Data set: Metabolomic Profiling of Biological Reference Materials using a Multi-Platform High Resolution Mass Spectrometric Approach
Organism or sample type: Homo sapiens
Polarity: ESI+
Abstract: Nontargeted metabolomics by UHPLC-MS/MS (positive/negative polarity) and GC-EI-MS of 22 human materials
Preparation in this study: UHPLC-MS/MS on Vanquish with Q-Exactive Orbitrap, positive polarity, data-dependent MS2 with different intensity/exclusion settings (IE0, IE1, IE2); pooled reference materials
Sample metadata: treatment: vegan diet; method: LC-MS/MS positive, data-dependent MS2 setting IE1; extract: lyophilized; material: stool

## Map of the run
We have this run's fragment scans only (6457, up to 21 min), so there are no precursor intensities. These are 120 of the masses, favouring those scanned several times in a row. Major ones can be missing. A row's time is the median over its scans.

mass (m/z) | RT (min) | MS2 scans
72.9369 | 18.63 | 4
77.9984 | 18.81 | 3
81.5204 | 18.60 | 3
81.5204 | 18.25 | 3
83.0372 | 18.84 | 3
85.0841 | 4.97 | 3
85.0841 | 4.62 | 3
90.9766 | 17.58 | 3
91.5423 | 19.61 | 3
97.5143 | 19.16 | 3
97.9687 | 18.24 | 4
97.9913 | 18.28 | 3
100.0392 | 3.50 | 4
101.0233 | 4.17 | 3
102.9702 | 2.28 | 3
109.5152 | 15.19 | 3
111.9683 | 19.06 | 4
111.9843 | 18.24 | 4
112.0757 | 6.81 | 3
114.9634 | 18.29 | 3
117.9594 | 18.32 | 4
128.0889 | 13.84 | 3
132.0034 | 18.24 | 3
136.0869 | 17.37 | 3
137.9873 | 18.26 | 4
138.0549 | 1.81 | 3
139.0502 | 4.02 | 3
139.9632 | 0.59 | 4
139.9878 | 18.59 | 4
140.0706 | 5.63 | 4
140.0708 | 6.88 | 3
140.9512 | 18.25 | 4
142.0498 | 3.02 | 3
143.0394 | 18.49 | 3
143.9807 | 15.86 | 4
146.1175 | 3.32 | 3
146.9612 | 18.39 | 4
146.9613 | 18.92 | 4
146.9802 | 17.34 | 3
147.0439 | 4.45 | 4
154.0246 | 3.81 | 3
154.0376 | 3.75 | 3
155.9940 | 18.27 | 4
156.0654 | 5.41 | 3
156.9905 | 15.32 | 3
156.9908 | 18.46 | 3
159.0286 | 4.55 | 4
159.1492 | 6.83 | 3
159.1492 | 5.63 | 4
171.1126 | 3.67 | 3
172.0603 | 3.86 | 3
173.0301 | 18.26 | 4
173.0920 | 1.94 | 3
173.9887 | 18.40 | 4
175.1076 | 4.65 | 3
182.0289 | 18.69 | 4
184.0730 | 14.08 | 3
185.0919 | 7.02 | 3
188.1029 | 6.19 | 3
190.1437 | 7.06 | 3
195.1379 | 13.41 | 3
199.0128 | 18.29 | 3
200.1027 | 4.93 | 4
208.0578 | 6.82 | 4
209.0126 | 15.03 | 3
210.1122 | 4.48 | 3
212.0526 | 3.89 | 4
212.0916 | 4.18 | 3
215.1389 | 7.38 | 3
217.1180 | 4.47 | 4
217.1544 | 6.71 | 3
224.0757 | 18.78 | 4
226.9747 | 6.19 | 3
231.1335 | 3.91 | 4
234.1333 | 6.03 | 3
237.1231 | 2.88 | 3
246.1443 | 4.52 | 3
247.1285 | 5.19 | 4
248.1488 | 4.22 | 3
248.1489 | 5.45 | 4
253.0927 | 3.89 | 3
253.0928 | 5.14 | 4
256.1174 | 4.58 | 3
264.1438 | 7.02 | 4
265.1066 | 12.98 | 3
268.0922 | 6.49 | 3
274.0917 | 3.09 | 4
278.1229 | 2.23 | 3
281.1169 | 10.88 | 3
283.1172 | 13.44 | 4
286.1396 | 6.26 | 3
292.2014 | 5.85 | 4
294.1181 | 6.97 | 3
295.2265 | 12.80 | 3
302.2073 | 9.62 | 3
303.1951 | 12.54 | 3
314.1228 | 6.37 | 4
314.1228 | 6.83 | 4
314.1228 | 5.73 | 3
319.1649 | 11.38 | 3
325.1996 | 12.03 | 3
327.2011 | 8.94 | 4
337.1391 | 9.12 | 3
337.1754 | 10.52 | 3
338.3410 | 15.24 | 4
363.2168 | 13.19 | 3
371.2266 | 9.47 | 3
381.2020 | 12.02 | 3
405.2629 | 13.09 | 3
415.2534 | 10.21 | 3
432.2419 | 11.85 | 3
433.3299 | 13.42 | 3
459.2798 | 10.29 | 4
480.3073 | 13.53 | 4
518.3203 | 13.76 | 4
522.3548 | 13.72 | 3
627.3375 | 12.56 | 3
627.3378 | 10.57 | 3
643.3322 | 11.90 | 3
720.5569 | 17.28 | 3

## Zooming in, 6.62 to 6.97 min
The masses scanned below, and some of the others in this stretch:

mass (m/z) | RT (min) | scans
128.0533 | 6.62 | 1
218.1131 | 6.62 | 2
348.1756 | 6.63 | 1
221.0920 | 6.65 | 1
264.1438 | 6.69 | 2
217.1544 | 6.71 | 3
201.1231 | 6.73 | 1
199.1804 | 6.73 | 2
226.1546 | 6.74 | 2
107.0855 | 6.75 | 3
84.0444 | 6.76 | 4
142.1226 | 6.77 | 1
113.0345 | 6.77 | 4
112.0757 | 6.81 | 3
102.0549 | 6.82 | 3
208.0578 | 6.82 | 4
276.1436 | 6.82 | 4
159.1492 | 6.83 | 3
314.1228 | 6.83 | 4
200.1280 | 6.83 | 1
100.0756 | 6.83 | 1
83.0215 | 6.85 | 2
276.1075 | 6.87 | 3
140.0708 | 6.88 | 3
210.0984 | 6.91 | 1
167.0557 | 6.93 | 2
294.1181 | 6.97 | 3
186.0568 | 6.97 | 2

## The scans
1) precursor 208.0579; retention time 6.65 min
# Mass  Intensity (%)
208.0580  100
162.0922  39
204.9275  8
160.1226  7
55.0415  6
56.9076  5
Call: Composition C8H11NNaO4+; not identified further. This ion alone may not settle the call.

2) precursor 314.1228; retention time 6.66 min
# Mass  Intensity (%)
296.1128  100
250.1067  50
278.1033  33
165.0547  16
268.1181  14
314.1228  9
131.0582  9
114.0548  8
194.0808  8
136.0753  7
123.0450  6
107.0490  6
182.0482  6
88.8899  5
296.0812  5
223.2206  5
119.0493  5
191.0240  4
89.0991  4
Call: C14H20NO7+; most likely C14H19NO7 as [M+H]+. No structure assigned. Confidence 0.97. Class: Carboxylic acids and derivatives.
Peak formulas, by exact mass: m/z 314.1228 C14H20NO7+ (precursor) | m/z 296.1128 C14H18NO6+ loss of H2O | m/z 268.1181 C13H18NO5+ loss of CH2O2 | m/z 250.1067 C13H16NO4+ loss of CH2O2 + H2O | m/z 194.0808 C10H12NO3+ | m/z 165.0547 C9H9O3+ | m/z 136.0753 C8H10NO+ | m/z 119.0493 C8H7O+ | m/z 114.0548 C5H8NO2+ | m/z 107.0490 C7H7O+
Chance of each structure for C14H19NO7 [M+H]+: 0.10 O=C(O)C(Cc1ccc(O)cc1)NCC1(O)OCC(O)C1O (in silico) | 0.07 O=C(O)C(Cc1ccc(O)cc1)NCC(=O)C(O)C(O)CO (in silico) | 0.83 something else

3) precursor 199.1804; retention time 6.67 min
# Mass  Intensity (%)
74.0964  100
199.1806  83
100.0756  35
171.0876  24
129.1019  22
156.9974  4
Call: C11H23N2O+; most likely C11H22N2O as [M+H]+. No structure assigned. Confidence 0.97. Class: Organic carbonic acids and derivatives.
Peak formulas, by exact mass: m/z 199.1806 C11H23N2O+ (precursor) | m/z 129.1019 C6H13N2O+ loss of C5H10 | m/z 100.0756 C5H10NO+ loss of C6H13N | m/z 74.0964 C4H12N+
Chance of each structure for C11H22N2O [M+H]+: 0.20 3-cyclohexyl-1,1-diethylurea, CCN(CC)C(=O)NC1CCCCC1 | 0.04 3-(cyclopentylmethyl)-1,1-diethylurea, CCN(CC)C(=O)NCC1CCCC1 | 0.76 something else

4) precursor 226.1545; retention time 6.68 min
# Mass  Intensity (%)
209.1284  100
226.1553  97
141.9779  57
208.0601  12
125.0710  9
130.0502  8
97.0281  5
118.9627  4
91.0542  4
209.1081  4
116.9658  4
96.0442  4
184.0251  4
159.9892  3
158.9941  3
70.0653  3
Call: Composition C11H20N3O2+; not identified further. Confidence 0.95.
Peak formulas, by exact mass: m/z 226.1553 C11H20N3O2+ (precursor) | m/z 209.1284 C11H17N2O2+ loss of NH3 | m/z 125.0710 C6H9N2O+ | m/z 97.0281 C5H5O2+ | m/z 91.0542 C7H7+

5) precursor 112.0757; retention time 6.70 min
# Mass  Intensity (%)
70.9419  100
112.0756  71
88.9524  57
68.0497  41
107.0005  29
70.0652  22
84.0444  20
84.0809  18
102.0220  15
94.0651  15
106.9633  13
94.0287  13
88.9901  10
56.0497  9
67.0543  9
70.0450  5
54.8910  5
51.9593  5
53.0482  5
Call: Composition C6H10NO+; not identified further.

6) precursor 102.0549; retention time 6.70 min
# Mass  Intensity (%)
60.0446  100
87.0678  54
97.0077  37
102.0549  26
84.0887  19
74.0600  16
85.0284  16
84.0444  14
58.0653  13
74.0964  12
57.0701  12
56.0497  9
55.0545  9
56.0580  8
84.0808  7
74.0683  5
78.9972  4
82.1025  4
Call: Composition C4H8NO2+; not identified further. Confidence 1.00.
Peak formulas, by exact mass: m/z 102.0549 C4H8NO2+ (precursor) | m/z 85.0284 C4H5O2+ loss of NH3 | m/z 84.0444 C4H6NO+ loss of H2O | m/z 74.0600 C3H8NO+ loss of CO | m/z 60.0446 C2H6NO+ loss of C2H2O | m/z 58.0653 C3H8N+ loss of CO2 | m/z 56.0497 C3H6N+ loss of CH2O2

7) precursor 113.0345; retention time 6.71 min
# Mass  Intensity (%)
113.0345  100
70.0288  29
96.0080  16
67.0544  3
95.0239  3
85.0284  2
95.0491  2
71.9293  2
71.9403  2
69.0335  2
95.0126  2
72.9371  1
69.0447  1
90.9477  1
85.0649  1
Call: [M+H]+, C4H4N2O2, O=c1cc[nH]c(=O)[nH]1, Uracil [level 2]. (Organoheterocyclic compounds > Diazines).
Peak formulas, by exact mass: m/z 113.0345 C4H5N2O2+ (precursor) | m/z 96.0080 C4H2NO2+ loss of NH3 | m/z 95.0239 C4H3N2O+ loss of H2O | m/z 70.0288 C3H4NO+ loss of HNCO | m/z 69.0447 C3H5N2+ loss of CO2

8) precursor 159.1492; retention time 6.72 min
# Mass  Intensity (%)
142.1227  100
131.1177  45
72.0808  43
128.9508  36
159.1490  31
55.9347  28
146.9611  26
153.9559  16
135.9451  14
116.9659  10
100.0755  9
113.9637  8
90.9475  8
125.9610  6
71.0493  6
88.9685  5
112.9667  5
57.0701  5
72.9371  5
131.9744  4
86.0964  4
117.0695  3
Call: C8H19N2O+; most likely C8H18N2O as [M+H]+. No structure assigned. Confidence 0.96.
Peak formulas, by exact mass: m/z 159.1490 C8H19N2O+ (precursor) | m/z 142.1227 C8H16NO+ loss of NH3 | m/z 131.1177 C6H15N2O+ loss of C2H4 | m/z 100.0755 C5H10NO+ loss of C3H9N | m/z 72.0808 C4H10N+ loss of C4H9NO | m/z 71.0493 C4H7O+ loss of C4H12N2 | m/z 57.0701 C4H9+

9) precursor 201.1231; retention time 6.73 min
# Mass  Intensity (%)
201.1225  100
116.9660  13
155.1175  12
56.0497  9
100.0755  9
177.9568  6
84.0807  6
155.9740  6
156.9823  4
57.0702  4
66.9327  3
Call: C9H17N2O3+; most likely C9H16N2O3 as [M+H]+. No structure assigned. Confidence 0.71. Class: Carboxylic acids and derivatives.
Peak formulas, by exact mass: m/z 201.1225 C9H17N2O3+ (precursor) | m/z 155.1175 C8H15N2O+ loss of CH2O2 | m/z 100.0755 C5H10NO+ | m/z 84.0807 C5H10N+ | m/z 57.0702 C4H9+ | m/z 56.0497 C3H6N+

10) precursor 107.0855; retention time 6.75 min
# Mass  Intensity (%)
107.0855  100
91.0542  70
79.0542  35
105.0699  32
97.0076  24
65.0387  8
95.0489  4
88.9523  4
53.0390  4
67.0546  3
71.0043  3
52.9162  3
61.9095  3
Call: Composition C8H11+; not identified further. Confidence 1.00.
Peak formulas, by exact mass: m/z 107.0855 C8H11+ (precursor) | m/z 91.0542 C7H7+ loss of CH4 | m/z 79.0542 C6H7+ loss of C2H4 | m/z 67.0546 C5H7+ loss of C3H4 | m/z 65.0387 C5H5+ loss of C3H6 | m/z 53.0390 C4H5+ loss of C4H6
Chance of each structure for C8H12O [M+H-H2O]+: 0.07 2,5-dimethylcyclohexa-2,4-dien-1-ol, CC1=CC=C(C)C(O)C1 | 0.06 1,5-dimethylcyclohexa-2,4-dien-1-ol, CC1=CC=CC(C)(O)C1 | 0.05 1,4-dimethylcyclohexa-2,4-dien-1-ol, CC1=CCC(C)(O)C=C1 | 0.82 something else

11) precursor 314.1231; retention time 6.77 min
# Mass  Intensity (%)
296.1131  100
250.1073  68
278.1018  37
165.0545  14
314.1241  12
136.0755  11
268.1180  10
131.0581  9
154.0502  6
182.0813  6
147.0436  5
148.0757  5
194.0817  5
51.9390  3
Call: C14H20NO7+; most likely C14H19NO7 as [M+H]+. No structure assigned. Confidence 0.99. Class: Carboxylic acids and derivatives.
Peak formulas, by exact mass: m/z 314.1241 C14H20NO7+ (precursor) | m/z 296.1131 C14H18NO6+ loss of H2O | m/z 278.1018 C14H16NO5+ loss of 2 H2O | m/z 268.1180 C13H18NO5+ loss of CH2O2 | m/z 250.1073 C13H16NO4+ loss of CH2O2 + H2O | m/z 194.0817 C10H12NO3+ | m/z 182.0813 C9H12NO3+ | m/z 165.0545 C9H9O3+ | m/z 154.0502 C7H8NO3+ | m/z 148.0757 C9H10NO+ | m/z 147.0436 C9H7O2+ | m/z 136.0755 C8H10NO+
Chance of each structure for C14H19NO7 [M+H]+: 0.10 O=C(O)C(Cc1ccc(O)cc1)NCC1(O)OCC(O)C1O (in silico) | 0.07 O=C(O)C(Cc1ccc(O)cc1)NCC(=O)C(O)C(O)CO (in silico) | 0.83 something else

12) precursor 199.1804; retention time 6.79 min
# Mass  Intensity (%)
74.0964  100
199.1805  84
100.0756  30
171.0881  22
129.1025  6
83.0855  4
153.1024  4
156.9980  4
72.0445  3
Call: C11H23N2O+; most likely C11H22N2O as [M+H]+. No structure assigned. Confidence 0.98. Class: Organic carbonic acids and derivatives.
Peak formulas, by exact mass: m/z 199.1805 C11H23N2O+ (precursor) | m/z 129.1025 C6H13N2O+ loss of C5H10 | m/z 100.0756 C5H10NO+ loss of C6H13N | m/z 83.0855 C6H11+ | m/z 74.0964 C4H12N+
Chance of each structure for C11H22N2O [M+H]+: 0.20 3-cyclohexyl-1,1-diethylurea, CCN(CC)C(=O)NC1CCCCC1 | 0.04 3-(cyclopentylmethyl)-1,1-diethylurea, CCN(CC)C(=O)NCC1CCCC1 | 0.76 something else

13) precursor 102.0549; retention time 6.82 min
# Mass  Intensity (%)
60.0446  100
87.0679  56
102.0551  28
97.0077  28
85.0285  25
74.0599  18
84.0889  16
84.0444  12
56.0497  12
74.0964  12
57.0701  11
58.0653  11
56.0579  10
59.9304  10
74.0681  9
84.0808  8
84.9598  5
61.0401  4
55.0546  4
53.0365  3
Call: Composition C4H8NO2+; not identified further. Confidence 1.00.
Peak formulas, by exact mass: m/z 102.0551 C4H8NO2+ (precursor) | m/z 85.0285 C4H5O2+ loss of NH3 | m/z 84.0444 C4H6NO+ loss of H2O | m/z 74.0599 C3H8NO+ loss of CO | m/z 60.0446 C2H6NO+ loss of C2H2O | m/z 58.0653 C3H8N+ loss of CO2 | m/z 56.0497 C3H6N+ loss of CH2O2

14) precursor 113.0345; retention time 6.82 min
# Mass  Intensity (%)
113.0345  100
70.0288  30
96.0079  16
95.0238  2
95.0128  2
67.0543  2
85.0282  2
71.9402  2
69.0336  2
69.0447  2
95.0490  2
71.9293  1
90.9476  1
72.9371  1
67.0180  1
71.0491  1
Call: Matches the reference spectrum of Uracil. Formula C4H4N2O2, ion [M+H]+, structure O=c1cc[nH]c(=O)[nH]1. Belongs to Organoheterocyclic compounds > Diazines.
Peak formulas, by exact mass: m/z 113.0345 C4H5N2O2+ (precursor) | m/z 96.0079 C4H2NO2+ loss of NH3 | m/z 95.0238 C4H3N2O+ loss of H2O | m/z 70.0288 C3H4NO+ loss of HNCO | m/z 69.0447 C3H5N2+ loss of CO2

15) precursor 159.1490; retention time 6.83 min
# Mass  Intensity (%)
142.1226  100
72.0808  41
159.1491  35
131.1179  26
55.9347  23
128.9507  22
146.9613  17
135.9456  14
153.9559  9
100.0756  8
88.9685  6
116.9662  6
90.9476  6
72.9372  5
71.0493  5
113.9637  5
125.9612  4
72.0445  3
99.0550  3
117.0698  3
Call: C8H19N2O+; most likely C8H18N2O as [M+H]+. No structure assigned. Confidence 0.97.
Peak formulas, by exact mass: m/z 159.1491 C8H19N2O+ (precursor) | m/z 142.1226 C8H16NO+ loss of NH3 | m/z 131.1179 C6H15N2O+ loss of C2H4 | m/z 100.0756 C5H10NO+ loss of C3H9N | m/z 72.0808 C4H10N+ loss of C4H9NO | m/z 71.0493 C4H7O+ loss of C4H12N2

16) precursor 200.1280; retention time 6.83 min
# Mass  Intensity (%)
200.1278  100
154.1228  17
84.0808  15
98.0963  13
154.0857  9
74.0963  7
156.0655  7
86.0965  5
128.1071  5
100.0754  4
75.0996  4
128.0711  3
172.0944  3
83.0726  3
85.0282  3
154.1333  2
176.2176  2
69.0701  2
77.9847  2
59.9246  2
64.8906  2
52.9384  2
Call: Composition C10H18NO3+; not identified further. Confidence 0.98.
Peak formulas, by exact mass: m/z 200.1278 C10H18NO3+ (precursor) | m/z 156.0655 C7H10NO3+ loss of C3H8 | m/z 154.1228 C9H16NO+ loss of CH2O2 | m/z 154.0857 C8H12NO2+ loss of C2H6O | m/z 128.1071 C7H14NO+ loss of C3H4O2 | m/z 128.0711 C6H10NO2+ loss of C4H8O | m/z 100.0754 C5H10NO+ | m/z 98.0963 C6H12N+ | m/z 86.0965 C5H12N+ | m/z 85.0282 C4H5O2+ | m/z 84.0808 C5H10N+ | m/z 74.0963 C4H12N+ | m/z 69.0701 C5H9+

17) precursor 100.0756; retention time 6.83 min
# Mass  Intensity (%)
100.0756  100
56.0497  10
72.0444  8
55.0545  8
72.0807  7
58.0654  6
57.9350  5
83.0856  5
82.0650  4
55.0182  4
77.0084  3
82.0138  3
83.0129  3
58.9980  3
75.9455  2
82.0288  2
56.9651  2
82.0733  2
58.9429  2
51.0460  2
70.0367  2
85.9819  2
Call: Composition C5H10NO+; not identified further. Confidence 1.00.
Peak formulas, by exact mass: m/z 100.0756 C5H10NO+ (precursor) | m/z 82.0650 C5H8N+ loss of H2O | m/z 72.0807 C4H10N+ loss of CO | m/z 72.0444 C3H6NO+ loss of C2H4 | m/z 58.0654 C3H8N+ loss of C2H2O | m/z 56.0497 C3H6N+ loss of C2H4O | m/z 55.0545 C4H7+ loss of CH3NO | m/z 55.0182 C3H3O+ loss of C2H7N

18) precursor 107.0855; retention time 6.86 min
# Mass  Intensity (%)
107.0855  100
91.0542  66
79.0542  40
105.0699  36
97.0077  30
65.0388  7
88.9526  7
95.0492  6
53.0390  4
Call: Composition C8H11+; not identified further. Confidence 1.00.
Peak formulas, by exact mass: m/z 107.0855 C8H11+ (precursor) | m/z 91.0542 C7H7+ loss of CH4 | m/z 79.0542 C6H7+ loss of C2H4 | m/z 65.0388 C5H5+ loss of C3H6 | m/z 53.0390 C4H5+ loss of C4H6

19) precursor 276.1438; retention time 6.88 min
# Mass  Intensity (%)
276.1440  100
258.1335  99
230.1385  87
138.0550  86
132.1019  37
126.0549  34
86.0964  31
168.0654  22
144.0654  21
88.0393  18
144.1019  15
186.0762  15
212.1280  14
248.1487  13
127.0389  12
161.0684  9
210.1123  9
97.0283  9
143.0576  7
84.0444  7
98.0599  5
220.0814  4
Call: Composition C12H22NO6+; not identified further. Confidence 1.00. Class: Carboxylic acids and derivatives.
Peak formulas, by exact mass: m/z 276.1440 C12H22NO6+ (precursor) | m/z 258.1335 C12H20NO5+ loss of H2O | m/z 248.1487 C11H22NO5+ loss of CO | m/z 230.1385 C11H20NO4+ loss of CH2O2 | m/z 212.1280 C11H18NO3+ loss of CH2O2 + H2O | m/z 210.1123 C11H16NO3+ | m/z 186.0762 C8H12NO4+ loss of C4H10O2 | m/z 144.1019 C7H14NO2+ | m/z 144.0654 C6H10NO3+ | m/z 138.0550 C7H8NO2+ | m/z 132.1019 C6H14NO2+ | m/z 127.0389 C6H7O3+ | m/z 126.0549 C6H8NO2+ | m/z 98.0599 C5H8NO+ | m/z 97.0283 C5H5O2+ | m/z 88.0393 C3H6NO2+ | m/z 86.0964 C5H12N+ | m/z 84.0444 C4H6NO+
Chance of each structure for C12H23NO7 [M+H-H2O]+: 0.12 CC(C)CC(NC(C=O)C(O)C(O)C(O)CO)C(=O)O | 0.06 CC(C)CC(NCC(=O)C(O)C(O)C(O)CO)C(=O)O | 0.82 something else

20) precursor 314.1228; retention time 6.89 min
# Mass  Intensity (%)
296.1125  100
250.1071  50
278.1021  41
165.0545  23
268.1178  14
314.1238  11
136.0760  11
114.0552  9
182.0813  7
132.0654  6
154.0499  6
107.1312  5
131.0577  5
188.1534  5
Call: C14H20NO7+; most likely C14H19NO7 as [M+H]+. No structure assigned. Confidence 0.95. Class: Carboxylic acids and derivatives.
Peak formulas, by exact mass: m/z 314.1238 C14H20NO7+ (precursor) | m/z 296.1125 C14H18NO6+ loss of H2O | m/z 278.1021 C14H16NO5+ loss of 2 H2O | m/z 268.1178 C13H18NO5+ loss of CH2O2 | m/z 250.1071 C13H16NO4+ loss of CH2O2 + H2O | m/z 182.0813 C9H12NO3+ | m/z 165.0545 C9H9O3+ | m/z 154.0499 C7H8NO3+ | m/z 136.0760 C8H10NO+ | m/z 132.0654 C5H10NO3+ | m/z 114.0552 C5H8NO2+
Chance of each structure for C14H19NO7 [M+H]+: 0.13 O=C(O)C(Cc1ccc(O)cc1)NCC1(O)OCC(O)C1O (in silico) | 0.06 O=C(O)C(Cc1ccc(O)cc1)NCC(=O)C(O)C(O)CO (in silico) | 0.81 something else

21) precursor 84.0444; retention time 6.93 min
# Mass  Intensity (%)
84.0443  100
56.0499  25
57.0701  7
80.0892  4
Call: Composition C4H6NO+; not identified further. Possibly formed in the source. Confidence 0.96.
Peak formulas, by exact mass: m/z 84.0443 C4H6NO+ (precursor) | m/z 56.0499 C3H6N+ loss of CO

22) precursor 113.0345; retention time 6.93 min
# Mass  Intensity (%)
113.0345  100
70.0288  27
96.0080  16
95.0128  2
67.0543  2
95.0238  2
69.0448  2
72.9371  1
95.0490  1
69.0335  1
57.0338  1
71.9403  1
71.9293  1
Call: Neutral formula C4H4N2O2 ([M+H]+); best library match Uracil, SMILES c1c[nH]c(=O)[nH]c1=O. Class: Organoheterocyclic compounds > Diazines.
Peak formulas, by exact mass: m/z 113.0345 C4H5N2O2+ (precursor) | m/z 96.0080 C4H2NO2+ loss of NH3 | m/z 95.0238 C4H3N2O+ loss of H2O | m/z 70.0288 C3H4NO+ loss of HNCO | m/z 69.0448 C3H5N2+ loss of CO2

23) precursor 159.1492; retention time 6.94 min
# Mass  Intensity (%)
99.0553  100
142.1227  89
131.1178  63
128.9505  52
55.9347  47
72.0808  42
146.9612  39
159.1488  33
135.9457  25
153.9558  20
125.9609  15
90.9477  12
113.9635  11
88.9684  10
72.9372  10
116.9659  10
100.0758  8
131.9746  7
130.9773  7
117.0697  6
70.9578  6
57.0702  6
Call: C8H19N2O+; most likely C8H18N2O as [M+H]+. No structure assigned. Much of the strong signal is not assigned to this ion.

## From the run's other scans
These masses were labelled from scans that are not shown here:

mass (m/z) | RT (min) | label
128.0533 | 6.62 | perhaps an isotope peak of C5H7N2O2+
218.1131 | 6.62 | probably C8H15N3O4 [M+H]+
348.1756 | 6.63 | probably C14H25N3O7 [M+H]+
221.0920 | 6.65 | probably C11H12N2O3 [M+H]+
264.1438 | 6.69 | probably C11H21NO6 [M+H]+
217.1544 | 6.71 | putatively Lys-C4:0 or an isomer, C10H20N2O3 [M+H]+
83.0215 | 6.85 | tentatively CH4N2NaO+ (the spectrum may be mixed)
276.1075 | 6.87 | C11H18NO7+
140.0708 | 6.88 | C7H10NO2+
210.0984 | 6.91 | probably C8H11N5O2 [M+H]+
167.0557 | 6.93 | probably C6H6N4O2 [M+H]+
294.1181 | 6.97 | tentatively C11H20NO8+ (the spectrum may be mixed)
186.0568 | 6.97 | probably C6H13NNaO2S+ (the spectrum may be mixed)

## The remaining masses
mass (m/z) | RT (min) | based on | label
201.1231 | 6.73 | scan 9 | probably C9H16N2O3 [M+H]+
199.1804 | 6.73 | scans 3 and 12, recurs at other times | probably C11H22N2O [M+H]+ (perhaps background, or a peak's tail)
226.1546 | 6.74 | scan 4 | C11H20N3O2+
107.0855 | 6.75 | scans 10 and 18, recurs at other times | C8H11+ (perhaps background, or a peak's tail)
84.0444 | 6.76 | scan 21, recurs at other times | C4H6NO+ (perhaps background, or a peak's tail)
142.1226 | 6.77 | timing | probably [M+H-NH3]+ of the molecule that gives 159.1492 (C8H18N2O)
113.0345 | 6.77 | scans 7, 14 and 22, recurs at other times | putatively Uracil, C4H4N2O2 [M+H]+ (perhaps background, or a peak's tail)
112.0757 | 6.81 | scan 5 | probably C6H10NO+
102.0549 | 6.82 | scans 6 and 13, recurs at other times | C4H8NO2+ (perhaps background, or a peak's tail)
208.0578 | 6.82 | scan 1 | probably C8H11NNaO4+
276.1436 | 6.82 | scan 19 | C12H22NO6+
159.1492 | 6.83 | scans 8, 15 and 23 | probably C8H18N2O [M+H]+
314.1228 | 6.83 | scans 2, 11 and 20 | probably C14H19NO7 [M+H]+
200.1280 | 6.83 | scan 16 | C10H18NO3+
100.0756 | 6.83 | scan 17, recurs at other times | C5H10NO+ (perhaps background, or a peak's tail)

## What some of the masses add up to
- At 6.83 min, 2 masses probably come from one molecule, C8H18N2O: 159.1492 [M+H]+ and 142.1226 [M+H-NH3]+.